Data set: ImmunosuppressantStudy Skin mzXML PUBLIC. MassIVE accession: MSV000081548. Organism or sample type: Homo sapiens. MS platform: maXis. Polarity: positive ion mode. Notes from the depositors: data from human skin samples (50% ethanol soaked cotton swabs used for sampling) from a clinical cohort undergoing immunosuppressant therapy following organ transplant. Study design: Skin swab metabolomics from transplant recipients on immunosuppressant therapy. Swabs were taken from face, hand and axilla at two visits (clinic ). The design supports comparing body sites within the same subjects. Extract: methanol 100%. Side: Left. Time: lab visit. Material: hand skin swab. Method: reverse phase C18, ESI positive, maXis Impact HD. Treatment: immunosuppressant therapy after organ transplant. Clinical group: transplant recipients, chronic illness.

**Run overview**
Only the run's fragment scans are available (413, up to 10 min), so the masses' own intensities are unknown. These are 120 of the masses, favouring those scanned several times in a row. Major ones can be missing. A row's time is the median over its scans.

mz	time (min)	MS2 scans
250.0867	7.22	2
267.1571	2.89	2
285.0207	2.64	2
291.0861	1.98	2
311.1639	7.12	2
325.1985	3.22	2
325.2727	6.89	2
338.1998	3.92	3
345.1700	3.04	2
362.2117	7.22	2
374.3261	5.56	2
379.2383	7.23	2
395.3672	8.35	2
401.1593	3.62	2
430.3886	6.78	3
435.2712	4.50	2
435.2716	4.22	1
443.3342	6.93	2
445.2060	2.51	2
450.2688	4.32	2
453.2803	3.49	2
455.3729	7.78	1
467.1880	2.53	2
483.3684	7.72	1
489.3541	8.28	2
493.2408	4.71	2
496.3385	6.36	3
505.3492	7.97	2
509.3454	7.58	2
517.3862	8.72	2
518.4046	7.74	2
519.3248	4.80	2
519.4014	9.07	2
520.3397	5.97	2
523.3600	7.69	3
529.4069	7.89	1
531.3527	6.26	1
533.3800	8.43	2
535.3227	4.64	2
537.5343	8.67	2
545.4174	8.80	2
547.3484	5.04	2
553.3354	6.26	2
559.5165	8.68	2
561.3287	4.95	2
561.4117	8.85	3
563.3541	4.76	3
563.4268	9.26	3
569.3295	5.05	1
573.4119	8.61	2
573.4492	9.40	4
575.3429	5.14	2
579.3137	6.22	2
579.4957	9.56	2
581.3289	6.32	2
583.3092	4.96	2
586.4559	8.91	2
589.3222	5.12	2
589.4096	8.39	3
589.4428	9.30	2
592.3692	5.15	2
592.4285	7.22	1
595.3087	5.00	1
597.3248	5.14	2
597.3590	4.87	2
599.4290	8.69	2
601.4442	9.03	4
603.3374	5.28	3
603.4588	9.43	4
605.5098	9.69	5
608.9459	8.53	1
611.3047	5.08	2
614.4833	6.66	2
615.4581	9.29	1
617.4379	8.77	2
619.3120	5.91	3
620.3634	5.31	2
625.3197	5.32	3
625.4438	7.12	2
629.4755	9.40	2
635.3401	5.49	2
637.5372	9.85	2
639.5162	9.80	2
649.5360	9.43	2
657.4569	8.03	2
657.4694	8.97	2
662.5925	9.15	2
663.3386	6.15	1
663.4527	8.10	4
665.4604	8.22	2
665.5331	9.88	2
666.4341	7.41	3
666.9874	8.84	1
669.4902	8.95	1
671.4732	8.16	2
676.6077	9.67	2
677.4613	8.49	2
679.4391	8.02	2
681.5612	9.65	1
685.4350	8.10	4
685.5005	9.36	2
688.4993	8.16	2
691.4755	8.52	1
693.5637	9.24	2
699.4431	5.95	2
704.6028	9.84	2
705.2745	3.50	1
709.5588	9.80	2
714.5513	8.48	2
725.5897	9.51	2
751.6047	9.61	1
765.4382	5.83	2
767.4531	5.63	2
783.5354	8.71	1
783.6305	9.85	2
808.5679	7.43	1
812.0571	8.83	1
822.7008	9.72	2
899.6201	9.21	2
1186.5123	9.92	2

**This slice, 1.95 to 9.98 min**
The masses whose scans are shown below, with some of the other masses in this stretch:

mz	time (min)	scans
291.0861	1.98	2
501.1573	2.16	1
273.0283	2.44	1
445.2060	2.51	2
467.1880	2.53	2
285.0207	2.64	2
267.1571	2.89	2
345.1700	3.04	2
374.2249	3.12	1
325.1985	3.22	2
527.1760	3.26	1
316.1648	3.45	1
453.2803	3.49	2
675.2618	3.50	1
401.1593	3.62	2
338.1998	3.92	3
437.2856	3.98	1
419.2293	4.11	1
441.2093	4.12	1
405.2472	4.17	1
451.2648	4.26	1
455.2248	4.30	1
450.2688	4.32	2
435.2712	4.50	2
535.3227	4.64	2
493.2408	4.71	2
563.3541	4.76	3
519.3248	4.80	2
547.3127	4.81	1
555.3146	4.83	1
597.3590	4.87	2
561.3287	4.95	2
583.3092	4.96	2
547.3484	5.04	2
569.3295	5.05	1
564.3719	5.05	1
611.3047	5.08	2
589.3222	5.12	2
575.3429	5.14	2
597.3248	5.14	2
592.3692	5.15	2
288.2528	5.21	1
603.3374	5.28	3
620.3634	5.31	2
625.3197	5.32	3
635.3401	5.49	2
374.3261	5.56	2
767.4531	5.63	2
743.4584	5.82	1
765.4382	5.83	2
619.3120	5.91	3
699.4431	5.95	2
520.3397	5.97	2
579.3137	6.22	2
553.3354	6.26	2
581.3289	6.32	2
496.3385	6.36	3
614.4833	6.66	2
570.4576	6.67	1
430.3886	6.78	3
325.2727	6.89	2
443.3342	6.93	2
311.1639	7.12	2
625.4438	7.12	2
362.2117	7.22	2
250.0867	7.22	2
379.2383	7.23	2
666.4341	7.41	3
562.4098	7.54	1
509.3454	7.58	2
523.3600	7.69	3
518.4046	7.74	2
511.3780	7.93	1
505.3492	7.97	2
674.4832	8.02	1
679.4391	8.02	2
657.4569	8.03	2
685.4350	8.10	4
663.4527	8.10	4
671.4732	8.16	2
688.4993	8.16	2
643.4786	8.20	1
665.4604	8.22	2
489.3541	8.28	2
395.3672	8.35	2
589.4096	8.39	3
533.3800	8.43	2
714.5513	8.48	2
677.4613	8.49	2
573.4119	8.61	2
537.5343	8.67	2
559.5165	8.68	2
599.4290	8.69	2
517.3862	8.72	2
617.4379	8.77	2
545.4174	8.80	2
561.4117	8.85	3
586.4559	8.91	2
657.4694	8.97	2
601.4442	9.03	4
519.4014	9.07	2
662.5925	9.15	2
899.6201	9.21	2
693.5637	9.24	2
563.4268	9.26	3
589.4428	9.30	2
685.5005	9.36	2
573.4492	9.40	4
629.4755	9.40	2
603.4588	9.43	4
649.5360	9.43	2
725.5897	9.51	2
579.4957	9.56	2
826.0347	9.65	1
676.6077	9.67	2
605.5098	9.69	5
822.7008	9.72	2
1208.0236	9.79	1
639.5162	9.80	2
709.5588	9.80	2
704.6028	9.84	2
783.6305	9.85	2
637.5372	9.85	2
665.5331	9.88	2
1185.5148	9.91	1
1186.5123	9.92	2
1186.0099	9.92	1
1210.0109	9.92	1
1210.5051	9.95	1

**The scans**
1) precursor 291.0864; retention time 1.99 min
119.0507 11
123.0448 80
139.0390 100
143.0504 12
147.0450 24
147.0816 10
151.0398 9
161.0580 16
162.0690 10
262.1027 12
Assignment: Tentatively epicatechin, Oc1cc(O)c2c(c1)OC(c1ccc(O)c(O)c1)C(O)C2 (C15H14O6, [M+H]+).
Possible structures for C15H14O6 [M+H]+ (probability):
epicatechin, Oc1cc(O)c2c(c1)OC(c1ccc(O)c(O)c1)C(O)C2 (0.66)
3`,4,4`,5,7-Pentahydroxyflavan, Oc1cc(O)c2c(c1)OC(c1ccc(O)c(O)c1)CC2O (0.13)
Oc1cc(O)c(CC2OC2c2ccc(O)c(O)c2)c(O)c1 (0.08)
not listed (0.13)
Peaks:
151.0398 = C8H7O3+
147.0450 = C9H7O2+
139.0390 = C7H7O3+
123.0448 = C7H7O2+

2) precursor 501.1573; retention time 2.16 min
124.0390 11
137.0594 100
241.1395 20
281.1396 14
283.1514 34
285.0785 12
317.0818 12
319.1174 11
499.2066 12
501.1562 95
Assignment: Best ion formula, uncertain: C20H30NaO13+. This scan alone may not settle the call.
Peaks:
501.1562 = C20H30NaO13+ precursor
283.1514 = C13H24NaO5+
281.1396 = C15H21O5+
137.0594 = C8H9O2+

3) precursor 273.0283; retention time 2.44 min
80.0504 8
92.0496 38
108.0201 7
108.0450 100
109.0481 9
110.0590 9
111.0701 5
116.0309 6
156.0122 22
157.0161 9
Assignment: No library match. Candidate ion formulas, none certain: C8H9N4O5S+ 0.60. Top candidate: [M+H]+ of C8H8N4O5S. Assuming C8H9N4O5S+: peaks explained: 156.0122 C6H6NO2S+, 108.0450 C6H6NO+, 108.0201 C4H2N3O+, 92.0496 C6H6N+, 80.0504 C5H6N+.

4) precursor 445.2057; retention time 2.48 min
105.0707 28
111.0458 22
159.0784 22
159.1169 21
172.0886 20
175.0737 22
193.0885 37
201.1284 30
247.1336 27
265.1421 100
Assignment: Tentatively dihydrophaseic acid 4-O-glucoside, CC(C=CC1(O)C2(C)COC1(C)CC(OC1OC(CO)C(O)C(O)C1O)C2)=CC(=O)O or a related isomer (C21H32O10, [M+H]+). Likely class: Prenol lipids.
Peaks:
265.1421 = C15H21O4+
247.1336 = C15H19O3+
201.1284 = C14H17O+
172.0886 = C12H12O+•
159.1169 = C12H15+
105.0707 = C8H9+

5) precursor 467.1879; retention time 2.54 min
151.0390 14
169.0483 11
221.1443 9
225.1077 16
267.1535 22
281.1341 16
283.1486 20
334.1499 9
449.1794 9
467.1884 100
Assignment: Comes out with scan 4, and the two masses fit one molecule, C21H32O10, as [M+H]+ there and [M+Na]+ here. So this ion is probably C21H32NaO10+.

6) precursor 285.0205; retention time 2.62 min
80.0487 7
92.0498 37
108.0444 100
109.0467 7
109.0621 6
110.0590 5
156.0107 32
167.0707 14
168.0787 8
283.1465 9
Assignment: [M+H]+ of C10H9ClN4O2S, probably Sulfachloropyridazine, Nc1ccc(S(=O)(=O)Nc2ccc(Cl)nn2)cc1.
Possible structures for C10H9ClN4O2S [M+H]+ (probability):
Sulfachloropyridazine, Nc1ccc(S(=O)(=O)Nc2ccc(Cl)nn2)cc1 (0.84)
Sulfaclozine, Nc1ccc(S(=O)(=O)Nc2cncc(Cl)n2)cc1 (0.05)
not listed (0.11)
Peaks:
156.0107 = C6H6NO2S+ (*S(=O)(=O)c1ccc(N)cc1)
108.0444 = C6H6NO+
92.0498 = C6H6N+ (*c1ccc(N)cc1)
80.0487 = C5H6N+

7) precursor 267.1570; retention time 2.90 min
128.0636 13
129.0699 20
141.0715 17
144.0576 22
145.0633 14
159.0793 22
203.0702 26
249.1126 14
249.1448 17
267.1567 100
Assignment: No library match. No confident formula.

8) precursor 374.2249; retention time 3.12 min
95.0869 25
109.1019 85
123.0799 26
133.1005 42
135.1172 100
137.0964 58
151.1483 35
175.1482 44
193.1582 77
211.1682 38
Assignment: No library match. Candidate ion formulas, none certain: C24H28N3O+ 0.08. By mass alone: 151.1483 C11H19+, 137.0964 C9H13O+, 135.1172 C10H15+, 133.1005 C10H13+, 109.1019 C8H13+.

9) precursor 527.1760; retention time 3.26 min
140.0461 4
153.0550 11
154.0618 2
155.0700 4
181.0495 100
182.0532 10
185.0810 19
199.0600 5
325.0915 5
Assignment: Tentatively COc1cc(C(=O)OCC2OC(Oc3cc(OC)c(OC)c(OC)c3)C(O)C(O)C2O)cc(OC)c1O or a related isomer (C24H30O13, [M+H]+). Likely class: Tannins.
Possible structures for C24H30O13 [M+H]+ (probability):
COc1cc(C(=O)OCC2OC(Oc3cc(OC)c(OC)c(OC)c3)C(O)C(O)C2O)cc(OC)c1O (0.12)
COc1cc(OC)c(OC2OC(COC(=O)c3cc(OC)c(O)c(OC)c3)C(O)C(O)C2O)c(OC)c1 (in silico) (0.04)
not listed (0.84)
Peaks:
325.0915 = C15H17O8+
199.0600 = C9H11O5+
185.0810 = C9H13O4+
181.0495 = C9H9O4+
155.0700 = C8H11O3+
153.0550 = C8H9O3+

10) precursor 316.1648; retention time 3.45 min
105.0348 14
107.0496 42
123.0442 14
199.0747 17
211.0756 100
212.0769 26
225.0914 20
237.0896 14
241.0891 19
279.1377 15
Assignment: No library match. Candidate ion formulas, none certain: C17H22N3O3+ 0.52. Top candidate: [M+H]+ of C17H21N3O3. Assuming C17H22N3O3+: peaks explained: 225.0914 C15H13O2+, 211.0756 C14H11O2+, 199.0747 C13H11O2+, 123.0442 C7H7O2+, 107.0496 C7H7O+.

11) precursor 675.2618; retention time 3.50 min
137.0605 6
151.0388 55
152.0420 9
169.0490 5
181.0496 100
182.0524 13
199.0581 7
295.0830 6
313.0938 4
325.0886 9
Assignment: Tentatively COc1cc(CC(CO)C(CO)Cc2ccc(OC3OC(COC(=O)c4ccc(O)c(OC)c4)C(O)C(O)C3O)c(OC)c2)ccc1O or a related isomer (C34H42O14, [M+H]+). Likely class: Lignan glycosides.
Peaks:
313.0938 = C14H17O8+
295.0830 = C14H15O7+
181.0496 = C9H9O4+
169.0490 = C8H9O4+
151.0388 = C8H7O3+
137.0605 = C8H9O2+

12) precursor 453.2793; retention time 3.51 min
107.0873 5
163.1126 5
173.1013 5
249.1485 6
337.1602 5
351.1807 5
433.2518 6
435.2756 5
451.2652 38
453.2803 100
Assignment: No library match. No confident formula. By mass alone: 163.1126 C11H15O+.

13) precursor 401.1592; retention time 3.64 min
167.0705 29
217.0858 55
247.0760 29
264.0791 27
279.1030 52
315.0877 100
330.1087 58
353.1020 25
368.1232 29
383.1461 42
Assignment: Tentatively syringaresinol, COc1cc(C2OCC3C(c4cc(OC)c(O)c(OC)c4)OCC23)cc(OC)c1O or a related isomer (C22H26O8, [M+H-H2O]+).
Possible structures for C22H26O8 [M+H-H2O]+ (probability):
syringaresinol, COc1cc(C2OCC3C(c4cc(OC)c(O)c(OC)c4)OCC23)cc(OC)c1O (0.29)
not listed (0.71)
Peaks:
368.1232 = C21H20O6+•
353.1020 = C20H17O6+
330.1087 = C18H18O6+•
315.0877 = C17H15O6+ (loss of C5H10O)
279.1030 = C18H15O3+
264.0791 = C17H12O3+•
217.0858 = C13H13O3+
167.0705 = C9H11O3+

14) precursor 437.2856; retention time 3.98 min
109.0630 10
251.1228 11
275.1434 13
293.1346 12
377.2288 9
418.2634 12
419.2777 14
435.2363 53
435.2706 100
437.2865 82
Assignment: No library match. No confident formula.

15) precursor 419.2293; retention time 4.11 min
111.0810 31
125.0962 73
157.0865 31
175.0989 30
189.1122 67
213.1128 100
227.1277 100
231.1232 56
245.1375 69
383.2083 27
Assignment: Best ion formula, uncertain: C20H35O9+.
Peaks:
383.2083 = C20H31O7+ (loss of 2 H2O)
245.1375 = C12H21O5+
231.1232 = C11H19O5+
227.1277 = C12H19O4+
213.1128 = C11H17O4+
189.1122 = C9H17O4+
157.0865 = C8H13O3+
125.0962 = C8H13O+
111.0810 = C7H11O+

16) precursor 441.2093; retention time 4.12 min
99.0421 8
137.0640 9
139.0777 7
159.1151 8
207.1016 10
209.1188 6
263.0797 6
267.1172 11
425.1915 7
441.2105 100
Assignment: Ion formula C20H34NaO9+; adduct and structure open. This ion alone may not settle the call.

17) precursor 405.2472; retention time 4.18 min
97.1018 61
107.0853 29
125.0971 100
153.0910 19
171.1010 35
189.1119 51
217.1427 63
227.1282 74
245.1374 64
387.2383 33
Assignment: Best ion formula, uncertain: C20H37O8+.
Peaks:
387.2383 = C20H35O7+ (loss of H2O)
245.1374 = C12H21O5+
227.1282 = C12H19O4+
217.1427 = C11H21O4+
189.1119 = C9H17O4+
171.1010 = C9H15O3+
153.0910 = C9H13O2+
125.0971 = C8H13O+
107.0853 = C8H11+
97.1018 = C7H13+

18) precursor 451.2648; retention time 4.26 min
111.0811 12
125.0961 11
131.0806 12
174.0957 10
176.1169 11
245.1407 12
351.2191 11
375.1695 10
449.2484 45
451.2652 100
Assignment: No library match. No confident formula. By mass alone: 131.0806 C5H11N2O2+, 111.0811 C7H11O+.

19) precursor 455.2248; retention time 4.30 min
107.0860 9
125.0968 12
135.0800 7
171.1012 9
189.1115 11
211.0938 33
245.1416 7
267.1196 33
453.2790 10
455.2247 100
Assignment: Best ion formula, uncertain: C21H36NaO9+.
Peaks:
455.2247 = C21H36NaO9+ precursor
267.1196 = C12H20NaO5+
211.0938 = C9H16NaO4+
189.1115 = C9H17O4+
171.1012 = C9H15O3+
135.0800 = C9H11O+
125.0968 = C8H13O+
107.0860 = C8H11+

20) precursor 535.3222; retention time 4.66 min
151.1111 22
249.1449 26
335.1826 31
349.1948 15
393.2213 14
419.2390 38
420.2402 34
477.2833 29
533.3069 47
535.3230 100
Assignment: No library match. No confident formula.

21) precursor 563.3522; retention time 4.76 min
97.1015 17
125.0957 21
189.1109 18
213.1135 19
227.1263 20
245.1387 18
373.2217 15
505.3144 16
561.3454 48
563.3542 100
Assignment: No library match. No confident formula. By mass alone: 97.1015 C7H13+.

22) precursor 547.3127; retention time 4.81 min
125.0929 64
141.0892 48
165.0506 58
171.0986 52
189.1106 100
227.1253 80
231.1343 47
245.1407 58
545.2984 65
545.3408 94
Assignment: Best ion formula, uncertain: C27H47O11+. This scan alone may not settle the call.

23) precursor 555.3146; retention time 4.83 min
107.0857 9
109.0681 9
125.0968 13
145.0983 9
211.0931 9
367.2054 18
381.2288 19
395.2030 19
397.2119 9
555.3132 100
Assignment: Best ion formula, uncertain: C27H48NaO10+.
Peaks:
555.3132 = C27H48NaO10+ precursor
395.2030 = C19H32NaO7+
381.2288 = C21H33O6+
211.0931 = C9H16NaO4+
125.0968 = C8H13O+
107.0857 = C8H11+

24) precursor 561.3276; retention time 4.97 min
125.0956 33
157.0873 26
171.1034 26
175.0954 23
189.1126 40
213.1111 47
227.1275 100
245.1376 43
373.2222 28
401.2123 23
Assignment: Best ion formula, uncertain: C28H49O11+.
Peaks:
373.2222 = C19H33O7+
245.1376 = C12H21O5+
227.1275 = C12H19O4+
213.1111 = C11H17O4+
189.1126 = C9H17O4+
125.0956 = C8H13O+

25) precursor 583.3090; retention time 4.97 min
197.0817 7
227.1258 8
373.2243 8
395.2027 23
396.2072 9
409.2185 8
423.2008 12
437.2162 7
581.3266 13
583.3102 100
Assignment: Best ion formula, uncertain: C28H48NaO11+.
Peaks:
583.3102 = C28H48NaO11+ precursor
437.2162 = C21H34NaO8+
423.2008 = C20H32NaO8+
409.2185 = C20H34NaO7+
395.2027 = C19H32NaO7+
373.2243 = C19H33O7+
227.1258 = C10H20NaO4+
197.0817 = C10H13O4+

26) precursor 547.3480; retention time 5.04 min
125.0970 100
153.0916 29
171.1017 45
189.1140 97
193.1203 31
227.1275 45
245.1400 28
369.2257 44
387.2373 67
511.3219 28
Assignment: C28H51O10+; most likely C28H50O10 as [M+H]+. No structure assigned.
Peaks:
387.2373 = C20H35O7+
369.2257 = C20H33O6+
245.1400 = C12H21O5+
227.1275 = C12H19O4+
171.1017 = C9H15O3+
153.0916 = C9H13O2+
125.0970 = C8H13O+

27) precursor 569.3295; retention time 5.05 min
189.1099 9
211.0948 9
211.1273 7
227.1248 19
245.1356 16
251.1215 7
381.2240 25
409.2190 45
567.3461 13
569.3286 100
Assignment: Appears at about the same time as scan 26, and together they fit one molecule, C28H50O10, as [M+H]+ there and [M+Na]+ here. The ion is then C28H50NaO10+.
Peaks:
569.3286 = C28H50NaO10+ precursor
409.2190 = C20H34NaO7+
381.2240 = C19H34NaO6+
245.1356 = C10H22NaO5+
227.1248 = C10H20NaO4+
211.0948 = C9H16NaO4+

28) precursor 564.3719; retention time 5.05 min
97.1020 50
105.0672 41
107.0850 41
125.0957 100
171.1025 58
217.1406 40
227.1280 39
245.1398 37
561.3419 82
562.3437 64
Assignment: Elutes with scan 26, and together they fit one molecule, C28H50O10, as [M+H]+ there and [M+NH4]+ here. So this ion is probably C28H54NO10+.

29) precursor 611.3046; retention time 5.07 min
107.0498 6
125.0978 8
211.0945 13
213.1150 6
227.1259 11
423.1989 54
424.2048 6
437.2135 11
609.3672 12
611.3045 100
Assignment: Best ion formula, uncertain: C29H48NaO12+.
Peaks:
611.3045 = C29H48NaO12+ precursor
437.2135 = C21H34NaO8+
227.1259 = C10H20NaO4+
211.0945 = C9H16NaO4+
107.0498 = C7H7O+

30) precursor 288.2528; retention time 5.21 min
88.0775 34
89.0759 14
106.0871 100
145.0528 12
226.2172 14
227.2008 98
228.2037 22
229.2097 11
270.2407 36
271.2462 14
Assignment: [M+H]+ of C16H33NO3; probably Lauryl diethanolamide, CCCCCCCCCCCC(=O)N(CCO)CCO or a near isomer. This scan alone may not settle the call.
Possible structures for C16H33NO3 [M+H]+ (probability):
Lauryl diethanolamide, CCCCCCCCCCCC(=O)N(CCO)CCO (0.14)
not listed (0.86)
Peaks:
227.2008 = C14H27O2+ (loss of C2H7NO)
226.2172 = C14H28NO+ (loss of C2H6O2)
106.0871 = C4H12NO2+

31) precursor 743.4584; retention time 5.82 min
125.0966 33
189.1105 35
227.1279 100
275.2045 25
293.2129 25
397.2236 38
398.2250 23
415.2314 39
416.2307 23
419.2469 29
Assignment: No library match. No confident formula. By mass alone: 125.0966 C8H13O+.

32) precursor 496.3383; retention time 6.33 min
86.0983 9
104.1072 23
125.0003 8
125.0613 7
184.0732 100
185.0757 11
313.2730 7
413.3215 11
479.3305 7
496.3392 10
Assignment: Lipid: LPC 16:0 (C24H50NO7P, [M+H]+).
Peaks:
496.3392 = C24H51NO7P+ precursor
313.2730 = C19H37O3+
184.0732 = C5H15NO4P+
125.0003 = C2H6O4P+
104.1072 = C5H14NO+

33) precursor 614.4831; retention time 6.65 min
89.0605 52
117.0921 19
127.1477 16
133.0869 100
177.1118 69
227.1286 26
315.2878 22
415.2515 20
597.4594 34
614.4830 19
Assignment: C31H68NO10+; most likely C31H64O10 as [M+NH4]+. No structure assigned.
Possible structures for C31H64O10 [M+NH4]+ (probability):
CCCCCCCCCCCCCOCCOCCOCCOCCOCCOCCOCCOCCOCCO (0.26)
CC(C)CCCCCCCCCCOCCOCCOCCOCCOCCOCCOCCOCCOCCO (0.13)
not listed (0.61)
Peaks:
614.4830 = C31H68NO10+ precursor
597.4594 = C31H65O10+ (loss of NH3)
415.2515 = C18H39O10+
315.2878 = C19H39O3+
227.1286 = C12H19O4+
177.1118 = C8H17O4+
133.0869 = C6H13O3+
127.1477 = C9H19+
117.0921 = C6H13O2+
89.0605 = C4H9O2+

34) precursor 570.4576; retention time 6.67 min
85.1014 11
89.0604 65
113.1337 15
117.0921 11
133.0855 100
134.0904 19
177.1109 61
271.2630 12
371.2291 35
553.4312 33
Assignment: C29H64NO9+; most likely C29H60O9 as [M+NH4]+. No structure assigned.
Possible structures for C29H60O9 [M+NH4]+ (probability):
CCCCCCCCCCCCCOCCOCCOCCOCCOCCOCCOCCOCCO (0.10)
CC(C)CCCCCCCCCCOCCOCCOCCOCCOCCOCCOCCOCCO (0.03)
not listed (0.87)
Peaks:
553.4312 = C29H61O9+ (loss of NH3)
371.2291 = C16H35O9+
271.2630 = C17H35O2+
133.0855 = C6H13O3+
117.0921 = C6H13O2+
89.0604 = C4H9O2+
85.1014 = C6H13+

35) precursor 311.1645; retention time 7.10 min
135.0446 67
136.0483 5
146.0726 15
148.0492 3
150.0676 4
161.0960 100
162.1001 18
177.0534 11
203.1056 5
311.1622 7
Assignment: [M+H]+ of Avobenzone (C20H22O3); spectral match. COc1ccc(C(=O)CC(=O)c2ccc(C(C)(C)C)cc2)cc1.
Peaks:
311.1622 = C20H23O3+ precursor
203.1056 = C13H15O2+ (*C(=O)CC(=O)c1ccc(C(C)(C)C)cc1)
161.0960 = C11H13O+ (*C(=O)c1ccc(C(C)(C)C)cc1)
146.0726 = C10H10O+•
135.0446 = C8H7O2+ methylenedioxybenzyl or methoxybenzoyl

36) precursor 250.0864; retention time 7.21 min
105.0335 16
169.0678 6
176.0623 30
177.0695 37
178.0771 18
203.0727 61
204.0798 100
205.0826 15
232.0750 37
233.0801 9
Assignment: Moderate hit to 2-Cyano-3,3-diphenylacrylic acid, N#CC(C(=O)O)=C(c1ccccc1)c1ccccc1; C16H11NO2 as [M+H]+. The formula is firmer than the structure.
Peaks:
204.0798 = C15H10N+ (loss of CH2O2)
203.0727 = C15H9N+•
177.0695 = C14H9+ (loss of C2H3NO2)
176.0623 = C14H8+•
105.0335 = C7H5O+

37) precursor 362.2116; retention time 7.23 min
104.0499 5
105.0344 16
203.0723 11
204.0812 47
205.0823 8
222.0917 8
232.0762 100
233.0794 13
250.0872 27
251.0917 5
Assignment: Tentative: Octocrylene (C24H27NO2, [M+H]+), CCCCC(CC)COC(=O)C(C#N)=C(c1ccccc1)c1ccccc1, or a close isomer.
Peaks:
250.0872 = C16H12NO2+
232.0762 = C16H10NO+
204.0812 = C15H10N+
203.0723 = C15H9N+•
105.0344 = C7H5O+
104.0499 = C7H6N+

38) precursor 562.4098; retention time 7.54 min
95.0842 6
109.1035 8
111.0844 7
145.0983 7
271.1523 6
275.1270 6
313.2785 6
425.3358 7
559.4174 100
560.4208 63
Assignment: Best ion formula, uncertain: C33H56NO6+. Much of the strong signal is not assigned to this ion.

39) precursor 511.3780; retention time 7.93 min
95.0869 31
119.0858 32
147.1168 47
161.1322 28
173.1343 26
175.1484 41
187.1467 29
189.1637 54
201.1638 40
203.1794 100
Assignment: Ion formula C33H51O4+; adduct and structure open.
Peaks:
203.1794 = C15H23+
201.1638 = C15H21+
189.1637 = C14H21+
175.1484 = C13H19+
161.1322 = C12H17+
147.1168 = C11H15+
119.0858 = C9H11+

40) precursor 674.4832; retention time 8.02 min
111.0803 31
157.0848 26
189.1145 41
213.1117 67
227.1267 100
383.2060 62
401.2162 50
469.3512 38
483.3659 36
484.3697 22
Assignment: Ion formula C36H68NO10+; adduct and structure open.
Peaks:
483.3659 = C28H51O6+
469.3512 = C27H49O6+
401.2162 = C20H33O8+
227.1267 = C12H19O4+
213.1117 = C11H17O4+
189.1145 = C12H15NO+•
111.0803 = C7H11O+

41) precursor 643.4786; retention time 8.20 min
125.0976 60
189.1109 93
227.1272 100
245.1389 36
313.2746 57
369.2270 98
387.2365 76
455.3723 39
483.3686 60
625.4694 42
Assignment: C36H67O9+; most likely C36H66O9 as [M+H]+. No structure assigned.
Peaks:
625.4694 = C36H65O8+ (loss of H2O)
483.3686 = C28H51O6+
455.3723 = C27H51O5+
387.2365 = C20H35O7+
369.2270 = C20H33O6+
313.2746 = C19H37O3+
245.1389 = C12H21O5+
227.1272 = C12H19O4+

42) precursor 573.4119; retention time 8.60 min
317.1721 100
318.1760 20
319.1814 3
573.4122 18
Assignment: C33H58NaO6+; most likely C33H58O6 as [M+Na]+. No structure assigned.
Peaks:
573.4122 = C33H58NaO6+ precursor
317.1721 = C17H26NaO4+

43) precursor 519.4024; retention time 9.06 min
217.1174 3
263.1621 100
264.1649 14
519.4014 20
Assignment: C30H56NaO5+; most likely C30H56O5 as [M+Na]+. No structure assigned.
Peaks:
519.4014 = C30H56NaO5+ precursor
263.1621 = C14H24NaO3+

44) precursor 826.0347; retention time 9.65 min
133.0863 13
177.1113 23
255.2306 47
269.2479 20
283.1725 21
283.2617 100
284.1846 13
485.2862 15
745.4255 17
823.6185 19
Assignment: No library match. No confident formula. By mass alone: 133.0863 C6H13O3+.

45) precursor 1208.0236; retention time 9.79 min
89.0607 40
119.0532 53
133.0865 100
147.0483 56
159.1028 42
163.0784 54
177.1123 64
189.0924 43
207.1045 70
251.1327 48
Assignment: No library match. No confident formula. By mass alone: 133.0865 C6H13O3+, 89.0607 C4H9O2+.

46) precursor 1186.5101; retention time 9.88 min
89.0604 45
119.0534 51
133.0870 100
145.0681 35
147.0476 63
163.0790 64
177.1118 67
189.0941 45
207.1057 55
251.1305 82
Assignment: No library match. No confident formula. By mass alone: 133.0870 C6H13O3+, 89.0604 C4H9O2+.

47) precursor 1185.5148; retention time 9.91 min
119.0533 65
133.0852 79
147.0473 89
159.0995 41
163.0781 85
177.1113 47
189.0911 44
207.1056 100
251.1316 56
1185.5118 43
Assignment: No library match. No confident formula.

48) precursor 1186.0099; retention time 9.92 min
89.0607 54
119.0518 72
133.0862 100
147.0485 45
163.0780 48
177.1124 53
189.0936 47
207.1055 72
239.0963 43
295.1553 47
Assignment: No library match. No confident formula. By mass alone: 89.0607 C4H9O2+.

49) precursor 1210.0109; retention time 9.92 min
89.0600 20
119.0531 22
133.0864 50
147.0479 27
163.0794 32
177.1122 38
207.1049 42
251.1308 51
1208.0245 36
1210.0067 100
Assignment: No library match. No confident formula. By mass alone: 133.0864 C6H13O3+, 89.0600 C4H9O2+.

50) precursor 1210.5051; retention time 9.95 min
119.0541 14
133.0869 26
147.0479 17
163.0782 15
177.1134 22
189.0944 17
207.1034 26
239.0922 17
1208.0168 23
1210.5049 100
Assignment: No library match. No confident formula. By mass alone: 133.0869 C6H13O3+.

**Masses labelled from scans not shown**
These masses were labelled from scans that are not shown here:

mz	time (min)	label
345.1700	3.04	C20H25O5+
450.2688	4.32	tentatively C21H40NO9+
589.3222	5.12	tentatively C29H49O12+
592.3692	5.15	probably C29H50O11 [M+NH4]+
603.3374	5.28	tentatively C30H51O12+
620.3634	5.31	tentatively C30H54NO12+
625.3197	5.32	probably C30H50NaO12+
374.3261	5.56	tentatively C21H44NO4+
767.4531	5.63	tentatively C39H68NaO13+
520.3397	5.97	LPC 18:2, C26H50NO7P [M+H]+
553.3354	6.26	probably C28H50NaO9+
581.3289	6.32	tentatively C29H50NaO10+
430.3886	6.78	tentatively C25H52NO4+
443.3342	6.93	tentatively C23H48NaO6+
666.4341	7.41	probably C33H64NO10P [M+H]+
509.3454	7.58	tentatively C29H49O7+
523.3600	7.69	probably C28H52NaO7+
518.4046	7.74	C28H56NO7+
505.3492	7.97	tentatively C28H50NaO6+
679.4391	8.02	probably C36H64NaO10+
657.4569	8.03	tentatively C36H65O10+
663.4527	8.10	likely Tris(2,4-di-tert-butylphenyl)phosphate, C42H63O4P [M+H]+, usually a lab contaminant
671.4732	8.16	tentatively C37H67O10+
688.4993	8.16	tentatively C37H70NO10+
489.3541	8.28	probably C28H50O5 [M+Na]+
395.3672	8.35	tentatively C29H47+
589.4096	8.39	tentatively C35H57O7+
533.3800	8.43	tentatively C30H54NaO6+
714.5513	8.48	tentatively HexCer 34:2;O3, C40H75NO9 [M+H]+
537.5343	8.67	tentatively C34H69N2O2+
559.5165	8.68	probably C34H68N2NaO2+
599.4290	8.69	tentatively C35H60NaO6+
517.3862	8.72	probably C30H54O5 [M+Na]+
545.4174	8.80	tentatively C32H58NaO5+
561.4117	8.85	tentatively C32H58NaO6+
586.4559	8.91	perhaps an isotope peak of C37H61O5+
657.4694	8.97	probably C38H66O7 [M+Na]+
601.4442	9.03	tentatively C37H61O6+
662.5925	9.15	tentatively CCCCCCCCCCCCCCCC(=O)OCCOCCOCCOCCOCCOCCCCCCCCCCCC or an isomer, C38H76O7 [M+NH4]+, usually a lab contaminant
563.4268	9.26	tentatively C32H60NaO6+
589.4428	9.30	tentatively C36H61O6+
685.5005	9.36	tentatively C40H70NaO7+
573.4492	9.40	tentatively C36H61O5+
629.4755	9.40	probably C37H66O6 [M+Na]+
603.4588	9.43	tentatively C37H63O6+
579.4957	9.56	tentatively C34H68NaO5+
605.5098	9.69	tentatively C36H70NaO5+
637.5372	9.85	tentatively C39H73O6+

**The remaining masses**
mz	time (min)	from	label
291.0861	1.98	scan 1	tentatively epicatechin, C15H14O6 [M+H]+
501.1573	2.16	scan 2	tentatively C20H30NaO13+
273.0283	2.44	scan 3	unassigned
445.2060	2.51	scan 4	tentatively dihydrophaseic acid 4-O-glucoside or an isomer, C21H32O10 [M+H]+
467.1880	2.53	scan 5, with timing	probably [M+Na]+ of the molecule that gives 445.2060 (tentatively dihydrophaseic acid 4-O-glucoside or an isomer)
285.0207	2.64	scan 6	likely Sulfachloropyridazine, C10H9ClN4O2S [M+H]+, often an added standard
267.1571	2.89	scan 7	unassigned
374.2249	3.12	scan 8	unassigned
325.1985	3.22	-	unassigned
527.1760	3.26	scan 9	tentatively COc1cc(C(=O)OCC2OC(Oc3cc(OC)c(OC)c(OC)c3)C(O)C(O)C2O)cc(OC)c1O or an isomer, C24H30O13 [M+H]+
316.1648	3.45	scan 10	unassigned
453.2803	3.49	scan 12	unassigned
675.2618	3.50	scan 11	tentatively COc1cc(CC(CO)C(CO)Cc2ccc(OC3OC(COC(=O)c4ccc(O)c(OC)c4)C(O)C(O)C3O)c(OC)c2)ccc1O or an isomer, C34H42O14 [M+H]+
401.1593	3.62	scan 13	tentatively syringaresinol or an isomer, C22H26O8 [M+H-H2O]+
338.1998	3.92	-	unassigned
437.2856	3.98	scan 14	unassigned
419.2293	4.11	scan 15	tentatively C20H35O9+
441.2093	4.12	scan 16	probably C20H34NaO9+
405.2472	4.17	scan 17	tentatively C20H37O8+
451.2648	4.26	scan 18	unassigned
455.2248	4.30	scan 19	tentatively C21H36NaO9+
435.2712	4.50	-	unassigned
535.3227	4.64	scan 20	unassigned
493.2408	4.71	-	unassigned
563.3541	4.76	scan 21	unassigned
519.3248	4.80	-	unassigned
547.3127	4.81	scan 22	tentatively C27H47O11+
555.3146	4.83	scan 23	tentatively C27H48NaO10+
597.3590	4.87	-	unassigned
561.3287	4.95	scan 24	tentatively C28H49O11+
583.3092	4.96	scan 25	tentatively C28H48NaO11+
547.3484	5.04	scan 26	probably C28H50O10 [M+H]+
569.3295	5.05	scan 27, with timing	probably [M+Na]+ of the molecule that gives 547.3484 (C28H50O10)
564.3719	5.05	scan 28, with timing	probably [M+NH4]+ of the molecule that gives 547.3484 (C28H50O10)
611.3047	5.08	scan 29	tentatively C29H48NaO12+
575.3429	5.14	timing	probably [M+H]+ of the molecule that gives 592.3692 (C29H50O11)
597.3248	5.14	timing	probably [M+Na]+ of the molecule that gives 592.3692 (C29H50O11)
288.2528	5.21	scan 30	likely Lauryl diethanolamide or an isomer, C16H33NO3 [M+H]+, usually a lab contaminant
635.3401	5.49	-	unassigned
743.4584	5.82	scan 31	unassigned
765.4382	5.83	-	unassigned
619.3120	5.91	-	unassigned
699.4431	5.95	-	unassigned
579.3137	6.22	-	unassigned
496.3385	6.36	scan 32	LPC 16:0, C24H50NO7P [M+H]+
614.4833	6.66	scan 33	probably C31H64O10 [M+NH4]+
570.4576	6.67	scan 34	probably C29H60O9 [M+NH4]+
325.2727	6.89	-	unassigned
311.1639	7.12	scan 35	putatively Avobenzone, C20H22O3 [M+H]+
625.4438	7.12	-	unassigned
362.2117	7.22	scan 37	tentatively Octocrylene or an isomer, C24H27NO2 [M+H]+, usually a lab contaminant
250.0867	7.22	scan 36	tentatively 2-Cyano-3,3-diphenylacrylic acid or an isomer, C16H11NO2 [M+H]+
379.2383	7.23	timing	probably [M+NH4]+ of the molecule that gives 362.2117 (tentatively Octocrylene or an isomer), usually a lab contaminant
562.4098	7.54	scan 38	tentatively C33H56NO6+ (the spectrum may be mixed)
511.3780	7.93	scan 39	C33H51O4+
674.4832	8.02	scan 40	C36H68NO10+
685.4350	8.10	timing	probably [M+Na]+ of the molecule that gives 663.4527 (likely Tris(2,4-di-tert-butylphenyl)phosphate), usually a lab contaminant
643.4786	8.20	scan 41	probably C36H66O9 [M+H]+
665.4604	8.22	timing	probably [M+Na]+ of the molecule that gives 643.4786 (C36H66O9)
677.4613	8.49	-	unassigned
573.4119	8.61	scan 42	probably C33H58O6 [M+Na]+
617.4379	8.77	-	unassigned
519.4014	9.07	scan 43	probably C30H56O5 [M+Na]+
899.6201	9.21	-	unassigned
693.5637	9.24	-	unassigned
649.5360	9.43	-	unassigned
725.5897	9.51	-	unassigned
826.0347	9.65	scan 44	unassigned
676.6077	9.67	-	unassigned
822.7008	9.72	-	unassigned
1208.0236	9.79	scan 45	unassigned
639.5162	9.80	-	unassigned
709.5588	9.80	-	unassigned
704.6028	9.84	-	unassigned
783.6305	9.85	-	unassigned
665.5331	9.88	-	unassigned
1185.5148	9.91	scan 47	unassigned
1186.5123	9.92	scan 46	unassigned
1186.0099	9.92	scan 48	unassigned
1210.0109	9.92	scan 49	unassigned
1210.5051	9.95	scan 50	unassigned

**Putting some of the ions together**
- At 2.51 min, 2 masses probably come from one molecule, tentatively dihydrophaseic acid 4-O-glucoside or an isomer (C21H32O10): 445.2060 [M+H]+ and 467.1880 [M+Na]+.
- At 5.04 min, 3 masses probably come from one molecule, C28H50O10: 547.3484 [M+H]+, 569.3295 [M+Na]+ and 564.3719 [M+NH4]+.
- At 5.15 min, 3 masses probably come from one molecule, C29H50O11: 592.3692 [M+NH4]+, 575.3429 [M+H]+ and 597.3248 [M+Na]+.
- At 7.22 min, 2 masses probably come from one molecule, tentatively Octocrylene or an isomer (C24H27NO2), usually a lab contaminant: 362.2117 [M+H]+ and 379.2383 [M+NH4]+.
- At 8.10 min, 2 masses probably come from one molecule, likely Tris(2,4-di-tert-butylphenyl)phosphate (C42H63O4P), usually a lab contaminant: 663.4527 [M+H]+ and 685.4350 [M+Na]+.
- At 8.20 min, 2 masses probably come from one molecule, C36H66O9: 643.4786 [M+H]+ and 665.4604 [M+Na]+.